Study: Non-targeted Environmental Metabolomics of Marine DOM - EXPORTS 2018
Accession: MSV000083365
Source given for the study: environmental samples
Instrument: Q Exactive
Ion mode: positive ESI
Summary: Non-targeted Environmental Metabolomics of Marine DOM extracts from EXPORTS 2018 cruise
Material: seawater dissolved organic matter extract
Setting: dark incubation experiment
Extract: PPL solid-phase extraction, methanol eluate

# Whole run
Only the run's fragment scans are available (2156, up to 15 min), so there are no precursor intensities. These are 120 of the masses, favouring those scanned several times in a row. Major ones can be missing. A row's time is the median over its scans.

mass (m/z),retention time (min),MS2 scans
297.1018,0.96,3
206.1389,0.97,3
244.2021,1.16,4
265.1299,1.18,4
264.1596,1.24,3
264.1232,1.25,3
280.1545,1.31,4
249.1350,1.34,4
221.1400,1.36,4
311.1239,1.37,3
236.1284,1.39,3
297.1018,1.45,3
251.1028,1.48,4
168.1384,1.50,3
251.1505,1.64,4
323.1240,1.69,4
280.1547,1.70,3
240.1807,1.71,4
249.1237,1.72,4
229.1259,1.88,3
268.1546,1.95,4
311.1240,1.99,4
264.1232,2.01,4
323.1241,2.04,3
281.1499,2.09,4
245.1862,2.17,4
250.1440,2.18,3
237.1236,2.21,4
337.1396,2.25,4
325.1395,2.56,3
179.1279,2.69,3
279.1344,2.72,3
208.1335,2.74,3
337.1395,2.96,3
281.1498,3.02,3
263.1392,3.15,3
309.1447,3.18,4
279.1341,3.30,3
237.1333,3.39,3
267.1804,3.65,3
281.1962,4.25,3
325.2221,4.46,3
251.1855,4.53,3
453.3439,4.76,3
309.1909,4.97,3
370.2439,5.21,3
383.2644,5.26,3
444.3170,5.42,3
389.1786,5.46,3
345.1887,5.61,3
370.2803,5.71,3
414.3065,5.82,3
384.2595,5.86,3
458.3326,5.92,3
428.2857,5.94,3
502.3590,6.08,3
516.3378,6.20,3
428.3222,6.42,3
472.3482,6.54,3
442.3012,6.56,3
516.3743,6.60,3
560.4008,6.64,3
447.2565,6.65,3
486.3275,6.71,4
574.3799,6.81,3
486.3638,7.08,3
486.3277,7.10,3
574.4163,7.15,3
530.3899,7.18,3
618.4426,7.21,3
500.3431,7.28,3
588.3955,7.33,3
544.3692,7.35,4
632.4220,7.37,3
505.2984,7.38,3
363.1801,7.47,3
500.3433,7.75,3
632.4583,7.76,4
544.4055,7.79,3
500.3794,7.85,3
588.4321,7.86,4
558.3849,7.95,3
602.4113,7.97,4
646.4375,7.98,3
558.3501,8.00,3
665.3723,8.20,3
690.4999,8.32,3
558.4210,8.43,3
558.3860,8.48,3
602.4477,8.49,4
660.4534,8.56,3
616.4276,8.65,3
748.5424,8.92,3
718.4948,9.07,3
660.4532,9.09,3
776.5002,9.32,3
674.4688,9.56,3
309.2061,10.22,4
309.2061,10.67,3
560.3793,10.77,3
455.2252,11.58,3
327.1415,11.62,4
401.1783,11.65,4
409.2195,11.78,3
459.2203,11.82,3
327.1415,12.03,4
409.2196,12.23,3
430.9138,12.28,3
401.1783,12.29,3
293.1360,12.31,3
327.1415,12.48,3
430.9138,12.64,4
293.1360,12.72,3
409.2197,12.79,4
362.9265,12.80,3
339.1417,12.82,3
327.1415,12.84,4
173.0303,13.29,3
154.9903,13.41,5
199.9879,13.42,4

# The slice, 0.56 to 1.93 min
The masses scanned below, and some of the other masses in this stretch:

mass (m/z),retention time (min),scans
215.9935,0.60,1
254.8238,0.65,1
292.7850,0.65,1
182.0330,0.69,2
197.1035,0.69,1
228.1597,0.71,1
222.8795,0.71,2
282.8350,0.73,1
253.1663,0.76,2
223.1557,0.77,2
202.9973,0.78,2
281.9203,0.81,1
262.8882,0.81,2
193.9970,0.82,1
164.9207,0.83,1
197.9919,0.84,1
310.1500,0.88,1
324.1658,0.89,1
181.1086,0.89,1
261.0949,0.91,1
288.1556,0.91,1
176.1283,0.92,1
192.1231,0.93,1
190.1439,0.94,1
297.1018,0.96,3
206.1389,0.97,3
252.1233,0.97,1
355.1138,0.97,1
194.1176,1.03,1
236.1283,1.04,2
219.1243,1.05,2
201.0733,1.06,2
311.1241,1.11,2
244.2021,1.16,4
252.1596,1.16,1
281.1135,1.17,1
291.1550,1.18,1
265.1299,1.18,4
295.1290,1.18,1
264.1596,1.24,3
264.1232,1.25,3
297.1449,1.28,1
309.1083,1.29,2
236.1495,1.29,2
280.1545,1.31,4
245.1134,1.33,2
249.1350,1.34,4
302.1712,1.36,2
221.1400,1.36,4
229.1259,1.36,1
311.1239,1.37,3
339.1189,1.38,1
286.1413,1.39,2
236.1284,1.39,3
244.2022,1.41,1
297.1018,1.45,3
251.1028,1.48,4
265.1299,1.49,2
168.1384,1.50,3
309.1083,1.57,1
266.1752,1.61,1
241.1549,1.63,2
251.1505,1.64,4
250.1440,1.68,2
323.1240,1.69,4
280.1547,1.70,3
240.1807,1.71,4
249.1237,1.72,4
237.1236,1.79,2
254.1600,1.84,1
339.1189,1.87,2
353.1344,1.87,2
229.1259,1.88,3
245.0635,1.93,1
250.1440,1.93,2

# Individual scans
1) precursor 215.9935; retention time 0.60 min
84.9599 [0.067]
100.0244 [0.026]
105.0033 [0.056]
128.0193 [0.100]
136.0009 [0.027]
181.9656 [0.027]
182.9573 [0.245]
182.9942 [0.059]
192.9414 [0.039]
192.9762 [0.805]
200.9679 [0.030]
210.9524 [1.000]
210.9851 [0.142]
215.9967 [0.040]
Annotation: Likely inorganic or metal-containing ion.

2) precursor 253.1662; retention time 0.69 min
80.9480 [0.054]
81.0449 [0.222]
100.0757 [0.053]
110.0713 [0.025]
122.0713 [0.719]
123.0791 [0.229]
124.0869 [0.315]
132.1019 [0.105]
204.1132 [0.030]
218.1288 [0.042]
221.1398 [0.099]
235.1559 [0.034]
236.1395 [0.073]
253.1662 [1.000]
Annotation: Composition C12H21N4O2+; not identified further.
Annotated peaks: 81.0449: C4H5N2+ | 100.0757: C5H10NO+ | 122.0713: C6H8N3+ | 123.0791: C6H9N3+• | 124.0869: C6H10N3+ | 132.1019: C6H14NO2+ | 204.1132: C11H14N3O+ | 218.1288: C12H16N3O+ (H2O + NH3 lost) | 235.1559: C12H19N4O+ (H2O lost) | 236.1395: C12H18N3O2+ (NH3 lost) | 253.1662: C12H21N4O2+ precursor

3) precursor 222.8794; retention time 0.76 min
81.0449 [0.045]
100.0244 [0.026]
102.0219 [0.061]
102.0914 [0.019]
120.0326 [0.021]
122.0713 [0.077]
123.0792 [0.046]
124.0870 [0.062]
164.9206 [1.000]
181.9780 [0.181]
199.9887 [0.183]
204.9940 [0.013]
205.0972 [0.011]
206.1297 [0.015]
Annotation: Not annotated.

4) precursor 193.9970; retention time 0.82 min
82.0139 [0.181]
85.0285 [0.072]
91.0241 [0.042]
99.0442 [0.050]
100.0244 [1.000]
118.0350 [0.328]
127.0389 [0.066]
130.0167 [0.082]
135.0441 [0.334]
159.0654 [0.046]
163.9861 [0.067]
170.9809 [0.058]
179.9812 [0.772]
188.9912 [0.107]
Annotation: Small ions: 127.0389 C6H7O3+.

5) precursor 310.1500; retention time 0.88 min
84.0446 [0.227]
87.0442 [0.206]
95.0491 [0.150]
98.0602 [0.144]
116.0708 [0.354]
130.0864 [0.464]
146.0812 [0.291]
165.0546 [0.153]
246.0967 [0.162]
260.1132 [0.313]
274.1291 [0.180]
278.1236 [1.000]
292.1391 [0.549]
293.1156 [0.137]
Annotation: Composition C12H24NO8+; not identified further.
Annotated peaks: 84.0446: C4H6NO+ | 87.0442: C4H7O2+ | 95.0491: C6H7O+ | 98.0602: C5H8NO+ | 116.0708: C5H10NO2+ | 130.0864: C6H12NO2+ | 146.0812: C6H12NO3+ | 165.0546: C9H9O3+ | 246.0967: C10H16NO6+ | 260.1132: C11H18NO6+ | 274.1291: C12H20NO6+ (2 H2O lost) | 278.1236: C11H20NO7+ (CH4O lost) | 292.1391: C12H22NO7+ (H2O lost)

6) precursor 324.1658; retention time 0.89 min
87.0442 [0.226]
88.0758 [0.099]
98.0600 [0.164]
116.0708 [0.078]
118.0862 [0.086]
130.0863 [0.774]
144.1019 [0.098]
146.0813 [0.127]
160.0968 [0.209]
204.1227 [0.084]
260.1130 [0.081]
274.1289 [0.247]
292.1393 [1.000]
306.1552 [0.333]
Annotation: Composition C13H26NO8+; not identified further. Likely class: Organooxygen compounds.
Annotated peaks: 87.0442: C4H7O2+ | 88.0758: C4H10NO+ | 98.0600: C5H8NO+ | 116.0708: C5H10NO2+ | 118.0862: C5H12NO2+ | 130.0863: C6H12NO2+ | 144.1019: C7H14NO2+ | 146.0813: C6H12NO3+ | 160.0968: C7H14NO3+ | 204.1227: C9H18NO4+ | 260.1130: C11H18NO6+ | 274.1289: C12H20NO6+ | 292.1393: C12H22NO7+ (CH4O lost) | 306.1552: C13H24NO7+ (H2O lost)

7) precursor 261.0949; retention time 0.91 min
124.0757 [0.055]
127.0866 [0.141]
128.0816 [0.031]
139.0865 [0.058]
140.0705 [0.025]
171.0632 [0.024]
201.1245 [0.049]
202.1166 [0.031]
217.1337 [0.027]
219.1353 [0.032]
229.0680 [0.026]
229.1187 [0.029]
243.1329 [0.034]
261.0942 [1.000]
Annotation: Mass differences fit CH4O to 229.0680. Small ions: 140.0705 C7H10NO2+, 139.0865 C7H11N2O+, 128.0816 C5H10N3O+, 127.0866 C6H11N2O+, 124.0757 C7H10NO+.

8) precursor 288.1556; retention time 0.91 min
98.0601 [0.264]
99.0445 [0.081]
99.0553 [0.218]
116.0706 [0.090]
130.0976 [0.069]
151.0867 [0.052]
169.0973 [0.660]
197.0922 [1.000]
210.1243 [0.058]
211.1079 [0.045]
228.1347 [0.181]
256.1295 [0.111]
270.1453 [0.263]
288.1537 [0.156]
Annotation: Ion C12H22N3O5+, likely [M+H]+ of C12H21N3O5; structure open.
Annotated peaks: 98.0601: C5H8NO+ | 99.0445: C5H7O2+ | 99.0553: C4H7N2O+ | 116.0706: C5H10NO2+ | 130.0976: C5H12N3O+ | 151.0867: C8H11N2O+ | 169.0973: C8H13N2O2+ | 197.0922: C9H13N2O3+ (C3H9NO2 lost) | 210.1243: C10H16N3O2+ (C2H6O3 lost) | 211.1079: C10H15N2O3+ (C2H7NO2 lost) | 228.1347: C10H18N3O3+ (C2H4O2 lost) | 256.1295: C11H18N3O4+ (CH4O lost) | 270.1453: C12H20N3O4+ (H2O lost) | 288.1537: C12H22N3O5+ precursor

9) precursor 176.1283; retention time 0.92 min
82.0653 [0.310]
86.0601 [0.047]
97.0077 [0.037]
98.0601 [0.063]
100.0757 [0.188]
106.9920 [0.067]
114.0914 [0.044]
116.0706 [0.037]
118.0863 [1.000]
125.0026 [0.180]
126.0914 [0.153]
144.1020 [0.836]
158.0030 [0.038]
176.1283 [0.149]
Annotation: Ion C8H18NO3+, likely [M+H]+ of C8H17NO3; structure open.
Annotated peaks: 82.0653: C5H8N+ | 86.0601: C4H8NO+ (C4H10O2 lost) | 98.0601: C5H8NO+ | 100.0757: C5H10NO+ (C3H8O2 lost) | 114.0914: C6H12NO+ (C2H6O2 lost) | 118.0863: C5H12NO2+ (C3H6O lost) | 126.0914: C7H12NO+ | 144.1020: C7H14NO2+ (CH4O lost) | 176.1283: C8H18NO3+ precursor

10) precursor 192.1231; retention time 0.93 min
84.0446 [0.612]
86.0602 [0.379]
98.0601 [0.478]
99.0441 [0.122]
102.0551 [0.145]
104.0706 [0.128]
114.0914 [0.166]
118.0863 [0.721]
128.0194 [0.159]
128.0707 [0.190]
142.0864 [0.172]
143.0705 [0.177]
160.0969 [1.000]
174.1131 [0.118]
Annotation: Composition C8H18NO4+; not identified further.
Annotated peaks: 84.0446: C4H6NO+ | 86.0602: C4H8NO+ | 98.0601: C5H8NO+ | 99.0441: C5H7O2+ | 102.0551: C4H8NO2+ (C4H10O2 lost) | 104.0706: C4H10NO2+ (C4H8O2 lost) | 114.0914: C6H12NO+ (C2H6O3 lost) | 118.0863: C5H12NO2+ (C3H6O2 lost) | 128.0707: C6H10NO2+ | 142.0864: C7H12NO2+ | 143.0705: C7H11O3+ | 160.0969: C7H14NO3+ (CH4O lost) | 174.1131: C8H16NO3+ (H2O lost)

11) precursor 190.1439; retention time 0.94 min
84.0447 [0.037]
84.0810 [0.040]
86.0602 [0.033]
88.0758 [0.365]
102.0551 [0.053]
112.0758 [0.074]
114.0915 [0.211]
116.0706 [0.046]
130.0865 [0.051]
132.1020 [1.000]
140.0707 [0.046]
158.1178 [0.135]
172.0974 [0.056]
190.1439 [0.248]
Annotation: Composition C9H20NO3+; not identified further.
Annotated peaks: 84.0810: C5H10N+ | 88.0758: C4H10NO+ | 102.0551: C4H8NO2+ (C5H12O lost) | 112.0758: C6H10NO+ | 114.0915: C6H12NO+ (C3H8O2 lost) | 116.0706: C5H10NO2+ (C4H10O lost) | 130.0865: C6H12NO2+ (C3H8O lost) | 132.1020: C6H14NO2+ (C3H6O lost) | 158.1178: C8H16NO2+ (CH4O lost) | 190.1439: C9H20NO3+ precursor

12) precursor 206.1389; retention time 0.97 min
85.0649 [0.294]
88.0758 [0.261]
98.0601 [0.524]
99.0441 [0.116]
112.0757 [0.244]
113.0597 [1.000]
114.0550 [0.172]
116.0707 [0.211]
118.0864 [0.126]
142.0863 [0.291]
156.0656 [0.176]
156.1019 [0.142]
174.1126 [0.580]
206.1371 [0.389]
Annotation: Ion C9H20NO4+, likely [M+H]+ of C9H19NO4; structure open.
Annotated peaks: 85.0649: C5H9O+ | 88.0758: C4H10NO+ | 98.0601: C5H8NO+ | 99.0441: C5H7O2+ | 112.0757: C6H10NO+ | 113.0597: C6H9O2+ | 116.0707: C5H10NO2+ (C4H10O2 lost) | 118.0864: C5H12NO2+ (C4H8O2 lost) | 142.0863: C7H12NO2+ | 156.1019: C8H14NO2+ | 174.1126: C8H16NO3+ (CH4O lost) | 206.1371: C9H20NO4+ precursor

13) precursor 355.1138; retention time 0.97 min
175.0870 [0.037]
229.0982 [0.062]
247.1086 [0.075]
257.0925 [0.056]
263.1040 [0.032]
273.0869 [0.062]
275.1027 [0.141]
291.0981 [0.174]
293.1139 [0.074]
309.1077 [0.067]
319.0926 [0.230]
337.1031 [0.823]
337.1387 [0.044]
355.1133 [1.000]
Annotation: Ion C15H19N2O8+, likely [M+H]+ of C15H18N2O8; structure open.
Ranked candidates for C15H18N2O8 [M+H]+: O=C(O)CCCC(NC=CC1=CC(C(=O)O)=NC(C(=O)O)C1)C(=O)O (in silico) 8% | Nc1c(CC(=O)O)c(N)c(CC(=O)O)c(CC(=O)O)c1CCC(=O)O 4% | Nc1c(CCC(=O)O)c(CC(=O)O)c(N)c(CC(=O)O)c1CC(=O)O 3% | other 85%
Annotated peaks: 175.0870: C10H11N2O+ | 229.0982: C13H13N2O2+ | 247.1086: C13H15N2O3+ | 257.0925: C14H13N2O3+ | 273.0869: C14H13N2O4+ | 275.1027: C14H15N2O4+ (CH4O4 lost) | 291.0981: C14H15N2O5+ (CH2O2 + H2O lost) | 293.1139: C14H17N2O5+ (CH2O3 lost) | 309.1077: C14H17N2O6+ (CH2O2 lost) | 319.0926: C15H15N2O6+ (2 H2O lost) | 337.1031: C15H17N2O7+ (H2O lost) | 355.1133: C15H19N2O8+ precursor

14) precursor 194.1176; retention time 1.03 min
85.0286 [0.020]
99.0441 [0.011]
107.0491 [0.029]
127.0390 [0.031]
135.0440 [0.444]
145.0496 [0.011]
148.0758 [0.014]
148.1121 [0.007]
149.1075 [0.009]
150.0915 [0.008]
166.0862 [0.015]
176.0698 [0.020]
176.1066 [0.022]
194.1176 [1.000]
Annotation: Composition C11H16NO2+; not identified further.
Annotated peaks: 85.0286: C4H5O2+ | 107.0491: C7H7O+ (C4H9NO lost) | 135.0440: C8H7O2+ (C3H9N lost) | 176.1066: C11H14NO+ (H2O lost) | 194.1176: C11H16NO2+ precursor

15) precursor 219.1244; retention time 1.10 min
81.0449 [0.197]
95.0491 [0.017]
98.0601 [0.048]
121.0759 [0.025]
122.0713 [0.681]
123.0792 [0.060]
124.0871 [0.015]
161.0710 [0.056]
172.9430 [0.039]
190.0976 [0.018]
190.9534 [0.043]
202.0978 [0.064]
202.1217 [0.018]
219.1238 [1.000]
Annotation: Composition C11H15N4O+; not identified further.
Annotated peaks: 81.0449: C4H5N2+ | 98.0601: C5H8NO+ | 122.0713: C6H8N3+ (C5H7NO lost) | 161.0710: C9H9N2O+ (C2H6N2 lost) | 202.0978: C11H12N3O+ (NH3 lost) | 219.1238: C11H15N4O+ precursor

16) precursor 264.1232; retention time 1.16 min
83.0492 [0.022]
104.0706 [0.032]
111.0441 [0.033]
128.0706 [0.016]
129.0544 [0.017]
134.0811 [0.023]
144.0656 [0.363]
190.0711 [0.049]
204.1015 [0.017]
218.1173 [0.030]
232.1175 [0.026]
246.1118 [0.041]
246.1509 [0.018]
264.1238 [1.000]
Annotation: Composition C14H18NO4+; not identified further.
Annotated peaks: 83.0492: C5H7O+ | 104.0706: C4H10NO2+ | 111.0441: C6H7O2+ | 128.0706: C6H10NO2+ | 129.0544: C6H9O3+ | 134.0811: C5H12NO3+ | 144.0656: C6H10NO3+ | 204.1015: C12H14NO2+ (C2H4O2 lost) | 218.1173: C13H16NO2+ (CH2O2 lost) | 246.1118: C14H16NO3+ (H2O lost) | 264.1238: C14H18NO4+ precursor

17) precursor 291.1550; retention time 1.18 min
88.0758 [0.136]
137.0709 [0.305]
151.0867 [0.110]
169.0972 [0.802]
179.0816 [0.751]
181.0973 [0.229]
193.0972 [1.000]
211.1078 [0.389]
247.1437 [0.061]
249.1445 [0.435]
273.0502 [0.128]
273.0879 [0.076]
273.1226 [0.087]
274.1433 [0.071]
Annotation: Ion C12H23N2O6+, likely [M+H]+ of C12H22N2O6; structure open.
Annotated peaks: 88.0758: C4H10NO+ | 137.0709: C7H9N2O+ | 151.0867: C8H11N2O+ | 169.0972: C8H13N2O2+ | 179.0816: C9H11N2O2+ | 181.0973: C9H13N2O2+ | 193.0972: C10H13N2O2+ | 211.1078: C10H15N2O3+ | 249.1445: C10H21N2O5+ (C2H2O lost)

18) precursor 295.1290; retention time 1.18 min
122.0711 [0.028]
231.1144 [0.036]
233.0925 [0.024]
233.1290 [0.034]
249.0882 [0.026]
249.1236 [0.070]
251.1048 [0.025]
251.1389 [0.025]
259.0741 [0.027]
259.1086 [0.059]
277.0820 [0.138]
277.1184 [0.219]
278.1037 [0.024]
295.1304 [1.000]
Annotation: Composition C14H19N2O5+; not identified further.
Annotated peaks: 233.0925: C12H13N2O3+ (C2H6O2 lost) | 233.1290: C13H17N2O2+ (CH2O3 lost) | 249.1236: C13H17N2O3+ (CH2O2 lost) | 251.1389: C13H19N2O3+ (CO2 lost) | 259.1086: C14H15N2O3+ (2 H2O lost) | 277.1184: C14H17N2O4+ (H2O lost) | 295.1304: C14H19N2O5+ precursor

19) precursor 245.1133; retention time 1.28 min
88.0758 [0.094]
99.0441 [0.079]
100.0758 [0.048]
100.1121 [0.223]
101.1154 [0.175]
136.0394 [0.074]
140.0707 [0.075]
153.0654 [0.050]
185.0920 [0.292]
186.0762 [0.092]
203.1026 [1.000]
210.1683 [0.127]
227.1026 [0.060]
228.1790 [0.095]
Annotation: Composition C10H17N2O5+; not identified further. Likely class: Carboxylic acids and derivatives.
Annotated peaks: 88.0758: C4H10NO+ | 99.0441: C5H7O2+ | 100.0758: C5H10NO+ | 100.1121: C6H14N+ | 136.0394: C7H6NO2+ | 140.0707: C7H10NO2+ | 153.0654: C7H9N2O2+ (C3H8O3 lost) | 185.0920: C8H13N2O3+ (C2H4O2 lost) | 186.0762: C8H12NO4+ (C2H5NO lost) | 203.1026: C8H15N2O4+ (C2H2O lost) | 227.1026: C10H15N2O4+ (H2O lost)

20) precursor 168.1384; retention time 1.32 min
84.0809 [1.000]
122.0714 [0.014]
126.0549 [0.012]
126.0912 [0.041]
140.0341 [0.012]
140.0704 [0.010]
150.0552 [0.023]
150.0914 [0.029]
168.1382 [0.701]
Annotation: Ion C10H18NO+, likely [M+H]+ of C10H17NO; structure open.
Ranked candidates for C10H17NO [M+H]+: 3-methyl-N-pent-4-ynylbutanamide, C#CCCCNC(=O)CC(C)C 5% | N-pent-4-ynylpentanamide, C#CCCCNC(=O)CCCC 5% | other 90%
Annotated peaks: 84.0809: C5H10N+ (C5H8O lost) | 126.0912: C7H12NO+ (C3H6 lost) | 168.1382: C10H18NO+ precursor

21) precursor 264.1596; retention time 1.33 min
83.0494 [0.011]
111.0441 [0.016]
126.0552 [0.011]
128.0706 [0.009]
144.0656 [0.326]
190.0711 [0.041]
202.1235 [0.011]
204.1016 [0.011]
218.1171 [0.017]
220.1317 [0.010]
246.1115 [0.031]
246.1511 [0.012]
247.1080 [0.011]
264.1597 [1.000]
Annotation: Composition C15H22NO3+; not identified further.
Annotated peaks: 111.0441: C6H7O2+ | 144.0656: C6H10NO3+ | 218.1171: C13H16NO2+ (C2H6O lost) | 264.1597: C15H22NO3+ precursor

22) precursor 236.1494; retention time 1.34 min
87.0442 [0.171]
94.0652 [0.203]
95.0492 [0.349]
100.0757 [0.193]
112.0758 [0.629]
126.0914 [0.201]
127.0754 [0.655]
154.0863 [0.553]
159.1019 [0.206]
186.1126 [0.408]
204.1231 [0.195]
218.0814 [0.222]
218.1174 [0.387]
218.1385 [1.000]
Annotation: Composition C10H22NO5+; not identified further.
Annotated peaks: 87.0442: C4H7O2+ | 94.0652: C6H8N+ | 95.0492: C6H7O+ | 100.0757: C5H10NO+ | 112.0758: C6H10NO+ | 126.0914: C7H12NO+ | 127.0754: C7H11O2+ | 154.0863: C8H12NO2+ | 159.1019: C8H15O3+ (C2H7NO2 lost) | 186.1126: C9H16NO3+ | 204.1231: C9H18NO4+ (CH4O lost) | 218.1385: C10H20NO4+ (H2O lost)

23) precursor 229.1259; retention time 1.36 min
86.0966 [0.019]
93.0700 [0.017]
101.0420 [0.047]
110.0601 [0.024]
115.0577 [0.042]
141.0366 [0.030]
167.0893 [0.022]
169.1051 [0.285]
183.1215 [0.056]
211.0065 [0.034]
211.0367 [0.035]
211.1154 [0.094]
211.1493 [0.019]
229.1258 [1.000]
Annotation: Composition C12H21O2S+; not identified further.
Annotated peaks: 93.0700: C7H9+ | 101.0420: C5H9S+ | 115.0577: C6H11S+ | 141.0366: C7H9OS+ (C5H12O lost) | 167.0893: C10H15S+ (C2H6O2 lost) | 169.1051: C10H17S+ (C2H4O2 lost) | 211.1154: C12H19OS+ (H2O lost) | 229.1258: C12H21O2S+ precursor

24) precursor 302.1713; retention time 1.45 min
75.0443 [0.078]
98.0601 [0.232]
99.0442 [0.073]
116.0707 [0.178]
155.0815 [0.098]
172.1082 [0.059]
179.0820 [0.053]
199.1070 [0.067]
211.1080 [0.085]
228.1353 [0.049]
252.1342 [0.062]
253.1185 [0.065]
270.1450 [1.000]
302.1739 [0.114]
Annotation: Ion C13H24N3O5+, likely [M+H]+ of C13H23N3O5; structure open.
Annotated peaks: 75.0443: C3H7O2+ | 98.0601: C5H8NO+ | 99.0442: C5H7O2+ | 116.0707: C5H10NO2+ | 155.0815: C7H11N2O2+ | 172.1082: C7H14N3O2+ | 199.1070: C9H15N2O3+ | 211.1080: C10H15N2O3+ (C3H9NO2 lost) | 228.1353: C10H18N3O3+ (C3H6O2 lost) | 252.1342: C12H18N3O3+ | 253.1185: C12H17N2O4+ | 270.1450: C12H20N3O4+ (CH4O lost) | 302.1739: C13H24N3O5+ precursor

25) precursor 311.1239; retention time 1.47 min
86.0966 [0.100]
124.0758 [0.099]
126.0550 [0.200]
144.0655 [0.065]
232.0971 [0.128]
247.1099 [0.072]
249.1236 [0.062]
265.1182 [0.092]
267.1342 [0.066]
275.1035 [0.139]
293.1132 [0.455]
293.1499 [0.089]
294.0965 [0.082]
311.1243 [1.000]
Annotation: Ion C14H19N2O6+, likely [M+H]+ of C14H18N2O6; structure open. Likely class: Carboxylic acids and derivatives.
Annotated peaks: 86.0966: C5H12N+ | 124.0758: C7H10NO+ | 126.0550: C6H8NO2+ | 144.0655: C6H10NO3+ | 232.0971: C13H14NO3+ (CH5NO3 lost) | 249.1236: C13H17N2O3+ (CH2O3 lost) | 265.1182: C13H17N2O4+ (CH2O2 lost) | 267.1342: C13H19N2O4+ (CO2 lost) | 275.1035: C14H15N2O4+ (2 H2O lost) | 293.1132: C14H17N2O5+ (H2O lost) | 294.0965: C14H16NO6+ (NH3 lost) | 311.1243: C14H19N2O6+ precursor

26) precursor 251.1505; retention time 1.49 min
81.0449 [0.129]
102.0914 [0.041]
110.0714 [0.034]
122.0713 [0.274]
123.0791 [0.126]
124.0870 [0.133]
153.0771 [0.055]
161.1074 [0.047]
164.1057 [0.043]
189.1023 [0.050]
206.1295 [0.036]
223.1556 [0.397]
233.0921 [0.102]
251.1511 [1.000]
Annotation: Composition C12H19N4O2+; not identified further.
Annotated peaks: 81.0449: C4H5N2+ | 102.0914: C5H12NO+ | 110.0714: C5H8N3+ | 122.0713: C6H8N3+ | 123.0791: C6H9N3+• | 124.0870: C6H10N3+ | 153.0771: C6H9N4O+ (C6H10O lost) | 161.1074: C10H13N2+ (C2H6N2O2 lost) | 164.1057: C8H12N4+• | 189.1023: C11H13N2O+ (CH6N2O lost) | 206.1295: C11H16N3O+ (CH3NO lost) | 223.1556: C11H19N4O+ (CO lost) | 251.1511: C12H19N4O2+ precursor

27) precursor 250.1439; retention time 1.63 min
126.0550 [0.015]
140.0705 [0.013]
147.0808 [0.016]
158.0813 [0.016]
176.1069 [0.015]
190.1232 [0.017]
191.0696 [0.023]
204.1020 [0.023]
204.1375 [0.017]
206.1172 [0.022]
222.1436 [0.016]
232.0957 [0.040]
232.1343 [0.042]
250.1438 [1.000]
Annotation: Composition C14H20NO3+; not identified further.
Annotated peaks: 126.0550: C6H8NO2+ | 140.0705: C7H10NO2+ | 147.0808: C10H11O+ | 158.0813: C7H12NO3+ (C7H8 lost) | 176.1069: C11H14NO+ (C3H6O2 lost) | 190.1232: C12H16NO+ (C2H4O2 lost) | 191.0696: C11H11O3+ (C3H9N lost) | 204.1020: C12H14NO2+ (C2H6O lost) | 204.1375: C13H18NO+ (CH2O2 lost) | 206.1172: C12H16NO2+ (C2H4O lost) | 232.1343: C14H18NO2+ (H2O lost) | 250.1438: C14H20NO3+ precursor

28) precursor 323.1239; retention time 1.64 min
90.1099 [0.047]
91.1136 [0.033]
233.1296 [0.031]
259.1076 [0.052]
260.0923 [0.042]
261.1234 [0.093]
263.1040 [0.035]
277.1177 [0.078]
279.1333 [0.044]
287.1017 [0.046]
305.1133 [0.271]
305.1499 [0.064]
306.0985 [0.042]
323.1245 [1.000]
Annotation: Composition C15H19N2O6+; not identified further.
Annotated peaks: 259.1076: C14H15N2O3+ (CH2O2 + H2O lost) | 260.0923: C14H14NO4+ (CH5NO2 lost) | 261.1234: C14H17N2O3+ (CH2O3 lost) | 277.1177: C14H17N2O4+ (CH2O2 lost) | 279.1333: C14H19N2O4+ (CO2 lost) | 305.1133: C15H17N2O5+ (H2O lost) | 306.0985: C15H16NO6+ (NH3 lost) | 323.1245: C15H19N2O6+ precursor

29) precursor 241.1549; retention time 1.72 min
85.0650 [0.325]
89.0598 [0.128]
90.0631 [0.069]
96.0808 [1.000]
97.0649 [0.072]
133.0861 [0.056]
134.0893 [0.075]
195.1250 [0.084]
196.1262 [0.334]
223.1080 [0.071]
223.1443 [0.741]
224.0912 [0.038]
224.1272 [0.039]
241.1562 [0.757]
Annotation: Composition C12H21N2O3+; not identified further.
Annotated peaks: 85.0650: C5H9O+ | 96.0808: C6H10N+ | 97.0649: C6H9O+ | 223.1443: C12H19N2O2+ (H2O lost) | 241.1562: C12H21N2O3+ precursor

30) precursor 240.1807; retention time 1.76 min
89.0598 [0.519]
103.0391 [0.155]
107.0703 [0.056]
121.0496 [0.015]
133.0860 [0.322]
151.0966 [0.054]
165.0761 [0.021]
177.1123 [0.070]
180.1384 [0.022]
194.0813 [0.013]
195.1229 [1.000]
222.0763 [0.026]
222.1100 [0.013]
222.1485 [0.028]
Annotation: Ion C10H26NO5+, likely [M+NH4]+ of C10H22O5; structure open.
Ranked candidates for C10H22O5 [M+NH4]+: 3,6,9,12-Tetraoxatetradecan-1-ol, CCOCCOCCOCCOCCO 43% | other 57%
Annotated peaks: 89.0598: C4H9O2+ | 103.0391: C4H7O3+ | 107.0703: C4H11O3+ | 151.0966: C6H15O4+ (C4H11NO lost) | 177.1123: C8H17O4+ | 195.1229: C8H19O5+ (C2H7N lost)

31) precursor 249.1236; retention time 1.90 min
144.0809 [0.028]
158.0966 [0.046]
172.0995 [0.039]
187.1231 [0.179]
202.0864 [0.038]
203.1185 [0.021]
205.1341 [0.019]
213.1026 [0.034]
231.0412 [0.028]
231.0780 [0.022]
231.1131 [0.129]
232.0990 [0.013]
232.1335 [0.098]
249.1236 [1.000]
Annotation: Ion C13H17N2O3+, likely [M+H]+ of C13H16N2O3; structure open.
Annotated peaks: 144.0809: C10H10N+ | 158.0966: C11H12N+ (C2H5NO3 lost) | 172.0995: C11H12N2+• | 187.1231: C12H15N2+ (CH2O3 lost) | 202.0864: C12H12NO2+ (CH5NO lost) | 203.1185: C12H15N2O+ (CH2O2 lost) | 205.1341: C12H17N2O+ (CO2 lost) | 213.1026: C13H13N2O+ (2 H2O lost) | 231.1131: C13H15N2O2+ (H2O lost) | 249.1236: C13H17N2O3+ precursor

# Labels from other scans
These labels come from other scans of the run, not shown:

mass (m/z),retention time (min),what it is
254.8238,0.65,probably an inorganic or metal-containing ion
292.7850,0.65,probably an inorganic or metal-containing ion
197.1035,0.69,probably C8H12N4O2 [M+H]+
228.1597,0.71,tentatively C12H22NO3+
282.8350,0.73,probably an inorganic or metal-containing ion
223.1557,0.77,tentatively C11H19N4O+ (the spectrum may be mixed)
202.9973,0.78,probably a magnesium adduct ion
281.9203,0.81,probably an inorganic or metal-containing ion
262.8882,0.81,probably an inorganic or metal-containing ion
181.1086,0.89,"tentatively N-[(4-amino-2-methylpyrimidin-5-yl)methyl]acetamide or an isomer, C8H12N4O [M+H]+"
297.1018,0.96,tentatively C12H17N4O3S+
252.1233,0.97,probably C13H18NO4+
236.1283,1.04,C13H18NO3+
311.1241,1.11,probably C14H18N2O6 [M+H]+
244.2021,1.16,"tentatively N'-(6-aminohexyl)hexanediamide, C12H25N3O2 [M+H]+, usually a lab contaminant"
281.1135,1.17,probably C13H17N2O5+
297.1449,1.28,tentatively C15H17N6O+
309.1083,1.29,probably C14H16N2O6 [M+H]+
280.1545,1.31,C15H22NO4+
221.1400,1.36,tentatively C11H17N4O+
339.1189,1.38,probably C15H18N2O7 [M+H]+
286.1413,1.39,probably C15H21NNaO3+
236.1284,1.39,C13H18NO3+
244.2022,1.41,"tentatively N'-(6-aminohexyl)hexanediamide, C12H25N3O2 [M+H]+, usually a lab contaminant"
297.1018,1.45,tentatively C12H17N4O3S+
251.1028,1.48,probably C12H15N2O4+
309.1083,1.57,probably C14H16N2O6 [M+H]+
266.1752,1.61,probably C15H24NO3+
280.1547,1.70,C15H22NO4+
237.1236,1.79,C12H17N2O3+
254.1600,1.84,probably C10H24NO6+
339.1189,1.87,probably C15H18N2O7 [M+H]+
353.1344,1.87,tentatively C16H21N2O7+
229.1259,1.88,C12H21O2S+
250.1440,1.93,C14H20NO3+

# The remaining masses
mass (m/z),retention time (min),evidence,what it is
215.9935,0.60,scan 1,probably an inorganic or metal-containing ion
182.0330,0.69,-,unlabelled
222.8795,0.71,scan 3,unlabelled
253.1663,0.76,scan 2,C12H21N4O2+
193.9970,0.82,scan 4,unlabelled
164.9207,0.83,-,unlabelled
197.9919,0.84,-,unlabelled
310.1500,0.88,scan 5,C12H24NO8+
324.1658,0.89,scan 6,C13H26NO8+
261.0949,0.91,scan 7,unlabelled
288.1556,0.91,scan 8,probably C12H21N3O5 [M+H]+
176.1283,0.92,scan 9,probably C8H17NO3 [M+H]+
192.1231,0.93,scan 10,C8H18NO4+
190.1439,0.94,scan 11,C9H20NO3+
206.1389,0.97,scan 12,probably C9H19NO4 [M+H]+
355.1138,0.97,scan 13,probably C15H18N2O8 [M+H]+
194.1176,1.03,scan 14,C11H16NO2+
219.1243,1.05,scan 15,C11H15N4O+
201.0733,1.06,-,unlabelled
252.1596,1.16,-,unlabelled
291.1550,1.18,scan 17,probably C12H22N2O6 [M+H]+
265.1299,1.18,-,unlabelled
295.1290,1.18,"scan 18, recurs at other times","C14H19N2O5+ (perhaps background, or a peak's tail)"
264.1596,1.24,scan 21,C15H22NO3+
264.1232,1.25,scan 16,C14H18NO4+
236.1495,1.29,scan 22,C10H22NO5+
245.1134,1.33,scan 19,C10H17N2O5+
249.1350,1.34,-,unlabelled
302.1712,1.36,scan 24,probably C13H23N3O5 [M+H]+
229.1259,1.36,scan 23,C12H21O2S+
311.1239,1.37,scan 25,probably C14H18N2O6 [M+H]+
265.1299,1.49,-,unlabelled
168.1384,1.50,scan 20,probably C10H17NO [M+H]+
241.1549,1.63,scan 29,C12H21N2O3+
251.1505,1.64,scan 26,C12H19N4O2+
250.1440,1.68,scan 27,C14H20NO3+
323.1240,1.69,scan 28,C15H19N2O6+
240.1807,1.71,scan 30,probably C10H22O5 [M+NH4]+
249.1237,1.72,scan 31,probably C13H16N2O3 [M+H]+
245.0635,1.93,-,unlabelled